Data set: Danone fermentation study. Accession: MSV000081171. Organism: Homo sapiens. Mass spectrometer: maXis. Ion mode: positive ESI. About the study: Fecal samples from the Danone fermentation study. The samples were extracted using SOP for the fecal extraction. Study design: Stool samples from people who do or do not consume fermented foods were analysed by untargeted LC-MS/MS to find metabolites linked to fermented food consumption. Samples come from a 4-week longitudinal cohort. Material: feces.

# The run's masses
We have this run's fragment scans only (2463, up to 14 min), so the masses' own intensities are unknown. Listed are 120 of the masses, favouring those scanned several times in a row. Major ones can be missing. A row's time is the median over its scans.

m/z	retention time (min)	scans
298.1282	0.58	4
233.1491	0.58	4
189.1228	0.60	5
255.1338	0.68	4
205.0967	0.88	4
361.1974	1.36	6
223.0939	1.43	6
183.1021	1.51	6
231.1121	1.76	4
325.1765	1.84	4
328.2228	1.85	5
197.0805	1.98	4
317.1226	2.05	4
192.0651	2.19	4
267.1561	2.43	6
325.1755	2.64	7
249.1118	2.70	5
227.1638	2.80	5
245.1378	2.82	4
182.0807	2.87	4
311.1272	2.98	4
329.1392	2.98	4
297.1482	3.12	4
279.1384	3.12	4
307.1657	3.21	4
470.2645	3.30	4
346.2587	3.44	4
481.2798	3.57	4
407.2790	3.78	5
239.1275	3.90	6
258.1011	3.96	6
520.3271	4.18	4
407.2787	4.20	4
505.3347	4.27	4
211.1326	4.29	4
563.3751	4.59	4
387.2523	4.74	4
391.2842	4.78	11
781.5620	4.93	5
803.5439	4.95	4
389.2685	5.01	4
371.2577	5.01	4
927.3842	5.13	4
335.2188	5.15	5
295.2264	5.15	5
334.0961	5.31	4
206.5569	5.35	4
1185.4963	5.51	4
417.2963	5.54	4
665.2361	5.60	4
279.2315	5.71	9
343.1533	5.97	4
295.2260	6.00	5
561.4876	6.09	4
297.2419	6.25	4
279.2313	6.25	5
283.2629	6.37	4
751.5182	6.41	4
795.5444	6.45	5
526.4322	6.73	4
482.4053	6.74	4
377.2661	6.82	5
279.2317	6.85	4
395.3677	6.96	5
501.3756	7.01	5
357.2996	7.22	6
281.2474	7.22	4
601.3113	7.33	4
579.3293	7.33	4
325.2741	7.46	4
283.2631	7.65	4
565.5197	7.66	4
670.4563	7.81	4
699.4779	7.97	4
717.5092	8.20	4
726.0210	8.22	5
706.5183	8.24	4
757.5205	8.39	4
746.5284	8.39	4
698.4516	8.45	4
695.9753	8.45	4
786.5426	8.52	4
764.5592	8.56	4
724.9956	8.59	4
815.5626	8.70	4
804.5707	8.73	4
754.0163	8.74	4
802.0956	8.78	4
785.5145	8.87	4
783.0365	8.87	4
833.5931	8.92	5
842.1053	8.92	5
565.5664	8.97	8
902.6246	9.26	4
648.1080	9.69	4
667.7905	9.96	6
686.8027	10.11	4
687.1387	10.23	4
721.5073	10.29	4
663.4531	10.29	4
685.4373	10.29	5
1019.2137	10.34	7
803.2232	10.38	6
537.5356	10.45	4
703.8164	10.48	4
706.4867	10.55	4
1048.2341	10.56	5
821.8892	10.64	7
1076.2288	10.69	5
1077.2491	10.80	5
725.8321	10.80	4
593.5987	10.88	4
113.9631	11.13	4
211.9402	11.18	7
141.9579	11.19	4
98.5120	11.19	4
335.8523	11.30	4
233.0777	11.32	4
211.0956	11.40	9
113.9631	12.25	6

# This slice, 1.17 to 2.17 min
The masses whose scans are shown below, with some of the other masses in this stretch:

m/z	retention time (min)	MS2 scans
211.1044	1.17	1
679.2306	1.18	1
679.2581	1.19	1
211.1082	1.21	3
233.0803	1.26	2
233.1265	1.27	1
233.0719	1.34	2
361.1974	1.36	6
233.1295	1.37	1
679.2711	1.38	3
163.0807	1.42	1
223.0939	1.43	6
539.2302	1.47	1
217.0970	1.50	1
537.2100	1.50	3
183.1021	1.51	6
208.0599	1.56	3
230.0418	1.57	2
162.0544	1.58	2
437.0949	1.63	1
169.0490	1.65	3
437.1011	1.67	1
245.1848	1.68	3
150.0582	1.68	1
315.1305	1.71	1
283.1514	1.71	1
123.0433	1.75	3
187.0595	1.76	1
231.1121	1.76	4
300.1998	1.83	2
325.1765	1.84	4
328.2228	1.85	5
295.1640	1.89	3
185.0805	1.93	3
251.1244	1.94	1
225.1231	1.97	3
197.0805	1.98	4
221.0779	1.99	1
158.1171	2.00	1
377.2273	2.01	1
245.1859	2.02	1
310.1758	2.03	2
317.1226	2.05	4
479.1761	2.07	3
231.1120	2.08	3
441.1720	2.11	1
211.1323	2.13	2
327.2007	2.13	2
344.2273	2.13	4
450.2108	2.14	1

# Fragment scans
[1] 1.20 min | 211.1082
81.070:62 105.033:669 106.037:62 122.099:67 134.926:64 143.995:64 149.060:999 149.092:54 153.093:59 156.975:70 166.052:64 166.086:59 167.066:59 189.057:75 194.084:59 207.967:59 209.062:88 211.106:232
Tentative composition C10H15N2O3+. This scan alone may not settle the call.
Peak assignments:
81.070 C6H9+ (C4H6N2O3 lost)
105.033 C7H5O+ (C3H10N2O2 lost)
149.060 C9H9O2+ (CH6N2O lost)
166.086 C9H12NO2+ (CH3NO lost)
211.106 C10H15N2O3+ precursor

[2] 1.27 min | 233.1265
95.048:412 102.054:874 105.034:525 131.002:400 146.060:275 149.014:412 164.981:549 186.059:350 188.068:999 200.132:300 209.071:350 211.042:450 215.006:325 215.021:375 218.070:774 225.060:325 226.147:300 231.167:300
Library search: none. No formula scored well. Precursor loses C2H7N to 188.068. Low-mass fragments fit 102.054 C4H8NO2+.

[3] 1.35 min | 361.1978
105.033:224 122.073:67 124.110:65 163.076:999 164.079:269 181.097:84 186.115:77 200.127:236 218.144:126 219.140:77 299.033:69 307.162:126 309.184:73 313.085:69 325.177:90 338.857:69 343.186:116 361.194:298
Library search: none. Tentative formulas, best first: C16H29N2O7+ 0.09. Precursor loses H2O to 343.186.

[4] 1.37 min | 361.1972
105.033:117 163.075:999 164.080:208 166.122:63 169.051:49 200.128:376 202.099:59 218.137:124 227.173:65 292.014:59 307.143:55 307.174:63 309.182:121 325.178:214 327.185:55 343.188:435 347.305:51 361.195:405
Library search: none. No formula scored well. Low-mass fragments fit 166.122 C10H16NO+.

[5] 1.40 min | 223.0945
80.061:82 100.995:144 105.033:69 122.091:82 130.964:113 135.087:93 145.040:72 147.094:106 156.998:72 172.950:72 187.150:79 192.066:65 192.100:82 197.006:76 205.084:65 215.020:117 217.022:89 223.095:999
Tentative composition C10H16NaO4+. This scan alone may not settle the call.

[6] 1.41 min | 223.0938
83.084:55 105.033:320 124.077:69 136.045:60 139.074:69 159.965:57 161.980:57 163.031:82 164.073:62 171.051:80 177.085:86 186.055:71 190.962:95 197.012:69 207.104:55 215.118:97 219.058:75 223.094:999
Tentative composition C10H16NaO4+.

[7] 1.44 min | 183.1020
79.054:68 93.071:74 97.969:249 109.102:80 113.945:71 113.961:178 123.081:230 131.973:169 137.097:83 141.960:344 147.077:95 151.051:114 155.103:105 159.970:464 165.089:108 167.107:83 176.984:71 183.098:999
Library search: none. No formula scored well. Precursor loses CH2O2 to 137.097, C2H4O2 to 123.081, C2H2O3 to 109.102. Low-mass fragments fit 167.107 C10H15O2+, 123.081 C8H11O+, 79.054 C6H7+.

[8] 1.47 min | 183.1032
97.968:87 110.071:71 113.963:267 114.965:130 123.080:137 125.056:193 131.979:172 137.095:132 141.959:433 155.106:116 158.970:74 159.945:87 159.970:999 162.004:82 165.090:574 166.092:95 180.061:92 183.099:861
Likely inorganic or metal-containing ion. This scan alone may not settle the call.

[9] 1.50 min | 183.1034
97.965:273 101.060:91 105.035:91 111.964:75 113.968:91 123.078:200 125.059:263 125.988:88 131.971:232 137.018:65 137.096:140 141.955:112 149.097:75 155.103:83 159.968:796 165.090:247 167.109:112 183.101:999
Likely inorganic or metal-containing ion. This scan alone may not settle the call.

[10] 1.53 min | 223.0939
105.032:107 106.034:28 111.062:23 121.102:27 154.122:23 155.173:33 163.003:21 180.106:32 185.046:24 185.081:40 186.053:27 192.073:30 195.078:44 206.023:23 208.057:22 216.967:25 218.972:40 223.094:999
Tentative composition C10H16NaO4+.

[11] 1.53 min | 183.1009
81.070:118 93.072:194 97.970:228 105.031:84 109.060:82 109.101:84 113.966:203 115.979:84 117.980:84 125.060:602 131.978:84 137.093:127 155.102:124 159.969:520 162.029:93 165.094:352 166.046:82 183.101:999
Composition C10H15O3+; not identified further.

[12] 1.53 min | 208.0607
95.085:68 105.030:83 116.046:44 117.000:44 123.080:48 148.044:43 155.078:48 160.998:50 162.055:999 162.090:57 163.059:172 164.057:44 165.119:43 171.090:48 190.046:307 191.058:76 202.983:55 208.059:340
Ion C10H10NO4+, likely [M+H]+ of C10H9NO4; structure open. This scan alone may not settle the call.
Peak assignments:
162.055 C9H8NO2+ (CH2O2 lost)
208.059 C10H10NO4+ precursor

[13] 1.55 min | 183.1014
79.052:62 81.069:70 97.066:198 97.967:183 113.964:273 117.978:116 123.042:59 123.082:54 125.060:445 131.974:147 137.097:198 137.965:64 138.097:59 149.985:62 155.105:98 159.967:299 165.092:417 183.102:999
Composition C10H15O3+; not identified further. This scan alone may not settle the call.

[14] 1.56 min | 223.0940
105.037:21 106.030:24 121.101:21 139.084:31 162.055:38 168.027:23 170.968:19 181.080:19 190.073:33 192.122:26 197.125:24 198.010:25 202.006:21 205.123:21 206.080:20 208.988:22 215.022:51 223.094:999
Tentative composition C10H16NaO4+. This scan alone may not settle the call.

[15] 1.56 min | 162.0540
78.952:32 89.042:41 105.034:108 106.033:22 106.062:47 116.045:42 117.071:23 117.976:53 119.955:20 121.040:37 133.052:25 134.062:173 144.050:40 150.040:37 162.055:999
Tentative composition C9H8NO2+. This scan alone may not settle the call.

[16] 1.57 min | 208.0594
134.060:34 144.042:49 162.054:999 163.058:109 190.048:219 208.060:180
Ion C10H10NO4+, likely [M+H]+ of C10H9NO4; structure open.
Peak assignments:
162.054 C9H8NO2+ (CH2O2 lost)
208.060 C10H10NO4+ precursor
Candidates for C10H9NO4 [M+H]+, with the chance of each:
2-(6-hydroxy-2-oxo-1,3-dihydroindol-3-yl)acetic acid, O=C(O)CC1C(=O)Nc2cc(O)ccc21 8%
2-(7-hydroxy-2-oxo-1,3-dihydroindol-3-yl)acetic acid, O=C(O)CC1C(=O)Nc2c(O)cccc21 7%
2-(5-hydroxy-2-oxo-1,3-dihydroindol-3-yl)acetic acid, O=C(O)CC1C(=O)Nc2ccc(O)cc21 (in silico) 5%
none of these 80%

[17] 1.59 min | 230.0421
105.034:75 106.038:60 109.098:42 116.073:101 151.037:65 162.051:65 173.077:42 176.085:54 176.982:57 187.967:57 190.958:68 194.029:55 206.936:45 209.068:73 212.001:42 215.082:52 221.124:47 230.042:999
Appears at about the same time as scan 12, and together they fit one molecule, C10H9NO4, as [M+H]+ there and [M+Na]+ here. That would make the ion C10H9NNaO4+.

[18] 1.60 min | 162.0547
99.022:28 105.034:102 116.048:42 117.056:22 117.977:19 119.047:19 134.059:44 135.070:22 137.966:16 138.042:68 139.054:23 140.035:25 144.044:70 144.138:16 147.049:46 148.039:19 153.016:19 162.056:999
Composition C9H8NO2+; not identified further. Possibly formed in the source.

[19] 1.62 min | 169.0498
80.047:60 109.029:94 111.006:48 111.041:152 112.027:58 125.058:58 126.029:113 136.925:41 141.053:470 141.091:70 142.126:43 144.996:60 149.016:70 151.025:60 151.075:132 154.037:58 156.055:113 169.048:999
Tentative composition C8H9O4+.

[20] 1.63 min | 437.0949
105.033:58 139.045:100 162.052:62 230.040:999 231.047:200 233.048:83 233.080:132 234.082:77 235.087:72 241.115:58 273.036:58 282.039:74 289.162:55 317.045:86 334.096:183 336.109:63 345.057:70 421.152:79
Appears at about the same time as scan 12, and together they fit one molecule, C10H9NO4, as [M+H]+ there and [2M+Na]+ here. That would make the ion C20H18N2NaO8+.
Peak assignments:
105.033 C7H5O+
162.052 C7H9NNaO2+
233.080 C13H13O4+
235.087 C15H11N2O+
273.036 C12H10NaO6+ (C8H8N2O2 lost)
282.039 C15H8NO5+ (C5H10NNaO3 lost)
345.057 C15H14NaO8+ (C5H4N2 lost)

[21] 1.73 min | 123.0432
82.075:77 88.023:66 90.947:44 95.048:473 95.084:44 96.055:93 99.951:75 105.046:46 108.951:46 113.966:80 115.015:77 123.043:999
Tentative composition C7H7O2+. This scan alone may not settle the call.
Peak assignments:
95.048 C6H7O+ (CO lost)
123.043 C7H7O2+ precursor
Candidates for C7H6O2 [M+H]+, with the chance of each:
4-hydroxybenzaldehyde, O=Cc1ccc(O)cc1 17%
none of these 83%

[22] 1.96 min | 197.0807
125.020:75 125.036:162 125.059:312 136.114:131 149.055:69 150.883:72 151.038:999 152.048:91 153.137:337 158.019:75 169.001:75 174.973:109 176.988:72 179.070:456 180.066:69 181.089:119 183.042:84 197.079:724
Composition C10H13O4+; not identified further.
Peak assignments:
125.059 C7H9O2+ (C3H4O2 lost)
151.038 C8H7O3+ (C2H6O lost)
179.070 C10H11O3+ (H2O lost)
197.079 C10H13O4+ precursor
Candidates for C10H12O4 [M+H]+, with the chance of each:
beta-Hydroxypropiovanillone, COc1cc(C(=O)CCO)ccc1O 10%
none of these 90%

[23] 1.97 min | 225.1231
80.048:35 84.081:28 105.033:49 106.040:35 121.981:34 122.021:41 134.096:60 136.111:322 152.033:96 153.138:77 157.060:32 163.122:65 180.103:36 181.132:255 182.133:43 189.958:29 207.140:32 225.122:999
Composition C11H17N2O3+; not identified further.
Peak assignments:
84.081 C5H10N+ (C6H7NO3 lost)
105.033 C7H5O+ (C4H12N2O2 lost)
106.040 C7H6O+•
134.096 C9H12N+ (C2H5NO3 lost)
136.111 C9H14N+ (C2H3NO3 lost)
152.033 C7H6NO3+ (C4H11N lost)
153.138 C9H17N2+ (C2O3 lost)
157.060 C6H9N2O3+ (C5H8 lost)
163.122 C10H15N2+ (CH2O3 lost)
225.122 C11H17N2O3+ precursor
Candidates for C11H16N2O3 [M+H]+, with the chance of each:
12-oxo-1,11-diazaspiro[5.6]dodec-8-ene-1-carboxylic acid, O=C(O)N1CCCCC12CC=CCNC2=O 6%
O=C(O)C(=O)NC=C1CCCN2CCCC12 (in silico) 5%
O=C1CN(C(=O)O)C2(CC2)C2CCCCN12 4%
none of these 85%

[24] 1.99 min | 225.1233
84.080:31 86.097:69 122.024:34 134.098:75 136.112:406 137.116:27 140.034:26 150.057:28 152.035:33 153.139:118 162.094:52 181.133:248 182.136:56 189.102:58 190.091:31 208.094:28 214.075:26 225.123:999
Ion C11H17N2O3+, likely [M+H]+ of C11H16N2O3; structure open.
Peak assignments:
84.080 C5H10N+ (C6H7NO3 lost)
86.097 C5H12N+ (C6H5NO3 lost)
122.024 C6H4NO2+ (C5H13NO lost)
136.112 C9H14N+ (C2H3NO3 lost)
140.034 C6H6NO3+ (C5H11N lost)
153.139 C9H17N2+ (C2O3 lost)
181.133 C10H17N2O+ (CO2 lost)
189.102 C11H13N2O+ (2 H2O lost)
225.123 C11H17N2O3+ precursor
Candidates for C11H16N2O3 [M+H]+, with the chance of each:
NCCCCCn1c(C=O)ccc1C(=O)O (in silico) 12%
none of these 88%

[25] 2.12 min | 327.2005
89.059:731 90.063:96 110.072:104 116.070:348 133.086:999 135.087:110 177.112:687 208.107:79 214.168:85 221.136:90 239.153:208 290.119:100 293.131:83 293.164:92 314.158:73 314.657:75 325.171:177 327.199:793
Best structure, with high confidence: heptaethylene glycol, OCCOCCOCCOCCOCCOCCOCCO (C14H30O8, [M+H]+). This scan alone may not settle the call.
Peak assignments:
89.059 C4H9O2+ from *CCOCCO
133.086 C6H13O3+ from *CCOCCOCCO
177.112 C8H17O4+ from *CCOCCOCCOCCO
327.199 C14H31O8+ precursor
Candidates for C14H30O8 [M+H]+, with the chance of each:
heptaethylene glycol, OCCOCCOCCOCCOCCOCCOCCO 93%
none of these 7%

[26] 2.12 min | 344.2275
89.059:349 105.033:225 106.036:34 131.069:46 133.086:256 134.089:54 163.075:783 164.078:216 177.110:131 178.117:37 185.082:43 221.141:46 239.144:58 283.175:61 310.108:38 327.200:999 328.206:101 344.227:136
Comes out with scan 25, and together they fit one molecule, C14H30O8, as [M+H]+ there and [M+NH4]+ here. Best structure, with high confidence: heptaethylene glycol, OCCOCCOCCOCCOCCOCCOCCO (C14H30O8, [M+NH4]+).
Peak assignments:
89.059 C4H9O2+ from *CCOCCO
105.033 C7H5O+
133.086 C6H13O3+ from *CCOCCOCCO
163.075 C10H11O2+
283.175 C12H27O7+ from *OCCOCCOCCOCCOCCOCCO
327.200 C14H31O8+ (NH3 lost)
344.227 C14H34NO8+ precursor
Candidates for C14H30O8 [M+NH4]+, with the chance of each:
heptaethylene glycol, OCCOCCOCCOCCOCCOCCOCCO 91%
none of these 9%

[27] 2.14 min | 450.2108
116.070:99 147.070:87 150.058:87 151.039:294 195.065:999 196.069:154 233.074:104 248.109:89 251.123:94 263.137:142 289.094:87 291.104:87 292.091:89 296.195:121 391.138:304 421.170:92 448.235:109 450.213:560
Ion C23H32NO8+, likely [M]+ of C23H32NO8; structure open. This scan alone may not settle the call.
Peak assignments:
116.070 C5H10NO2+
151.039 C8H7O3+
195.065 C10H11O4+
391.138 C20H23O8+ (C3H9N lost)
450.213 C23H32NO8+ precursor
Candidates for C23H32NO8 [M]+, with the chance of each:
COc1cc(C(O)C(CO)Oc2ccc(C(=O)OCC[N+](C)(C)C)cc2OC)ccc1O (in silico) 14%
none of these 86%

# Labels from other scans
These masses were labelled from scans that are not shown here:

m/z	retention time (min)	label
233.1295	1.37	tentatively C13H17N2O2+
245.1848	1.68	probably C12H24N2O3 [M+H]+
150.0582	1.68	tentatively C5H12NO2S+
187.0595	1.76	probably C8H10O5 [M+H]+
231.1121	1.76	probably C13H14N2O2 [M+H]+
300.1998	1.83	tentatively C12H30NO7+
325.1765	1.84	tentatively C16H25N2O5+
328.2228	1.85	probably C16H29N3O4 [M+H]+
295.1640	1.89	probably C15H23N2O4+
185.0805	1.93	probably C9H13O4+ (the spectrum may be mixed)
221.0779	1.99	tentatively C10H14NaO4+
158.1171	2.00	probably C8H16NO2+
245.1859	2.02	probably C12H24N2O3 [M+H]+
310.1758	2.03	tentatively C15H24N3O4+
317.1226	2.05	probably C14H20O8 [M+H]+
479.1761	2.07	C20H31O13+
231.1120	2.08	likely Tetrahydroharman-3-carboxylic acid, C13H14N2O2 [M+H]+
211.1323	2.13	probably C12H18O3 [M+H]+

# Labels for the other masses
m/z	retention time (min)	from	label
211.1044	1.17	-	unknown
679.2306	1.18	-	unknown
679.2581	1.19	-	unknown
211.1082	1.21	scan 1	tentatively C10H15N2O3+
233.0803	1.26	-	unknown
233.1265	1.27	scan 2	unknown
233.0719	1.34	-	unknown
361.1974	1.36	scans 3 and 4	unknown
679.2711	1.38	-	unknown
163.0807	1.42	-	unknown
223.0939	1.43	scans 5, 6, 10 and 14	tentatively C10H16NaO4+
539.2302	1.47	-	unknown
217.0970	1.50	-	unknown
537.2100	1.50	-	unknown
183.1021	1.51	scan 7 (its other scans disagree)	unknown
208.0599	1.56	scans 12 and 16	probably C10H9NO4 [M+H]+
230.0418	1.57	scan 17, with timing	probably [M+Na]+ of the molecule that gives 208.0599 (C10H9NO4)
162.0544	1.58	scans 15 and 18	tentatively C9H8NO2+
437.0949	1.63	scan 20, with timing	probably [2M+Na]+ of the molecule that gives 208.0599 (C10H9NO4)
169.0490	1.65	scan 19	tentatively C8H9O4+
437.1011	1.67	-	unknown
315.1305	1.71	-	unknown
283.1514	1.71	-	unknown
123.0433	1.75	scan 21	tentatively C7H7O2+
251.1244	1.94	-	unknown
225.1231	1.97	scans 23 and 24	probably C11H16N2O3 [M+H]+
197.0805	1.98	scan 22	C10H13O4+
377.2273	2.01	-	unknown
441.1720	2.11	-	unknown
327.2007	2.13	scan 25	likely heptaethylene glycol, C14H30O8 [M+H]+, usually a lab contaminant
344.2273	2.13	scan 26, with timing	probably [M+NH4]+ of the molecule that gives 327.2007 (likely heptaethylene glycol), usually a lab contaminant
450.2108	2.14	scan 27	probably C23H32NO8 [M]+

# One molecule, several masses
- At 1.56 min, 3 masses probably come from one molecule, C10H9NO4: 208.0599 [M+H]+, 230.0418 [M+Na]+ and 437.0949 [2M+Na]+.
- At 2.13 min, 2 masses probably come from one molecule, likely heptaethylene glycol (C14H30O8), usually a lab contaminant: 327.2007 [M+H]+ and 344.2273 [M+NH4]+.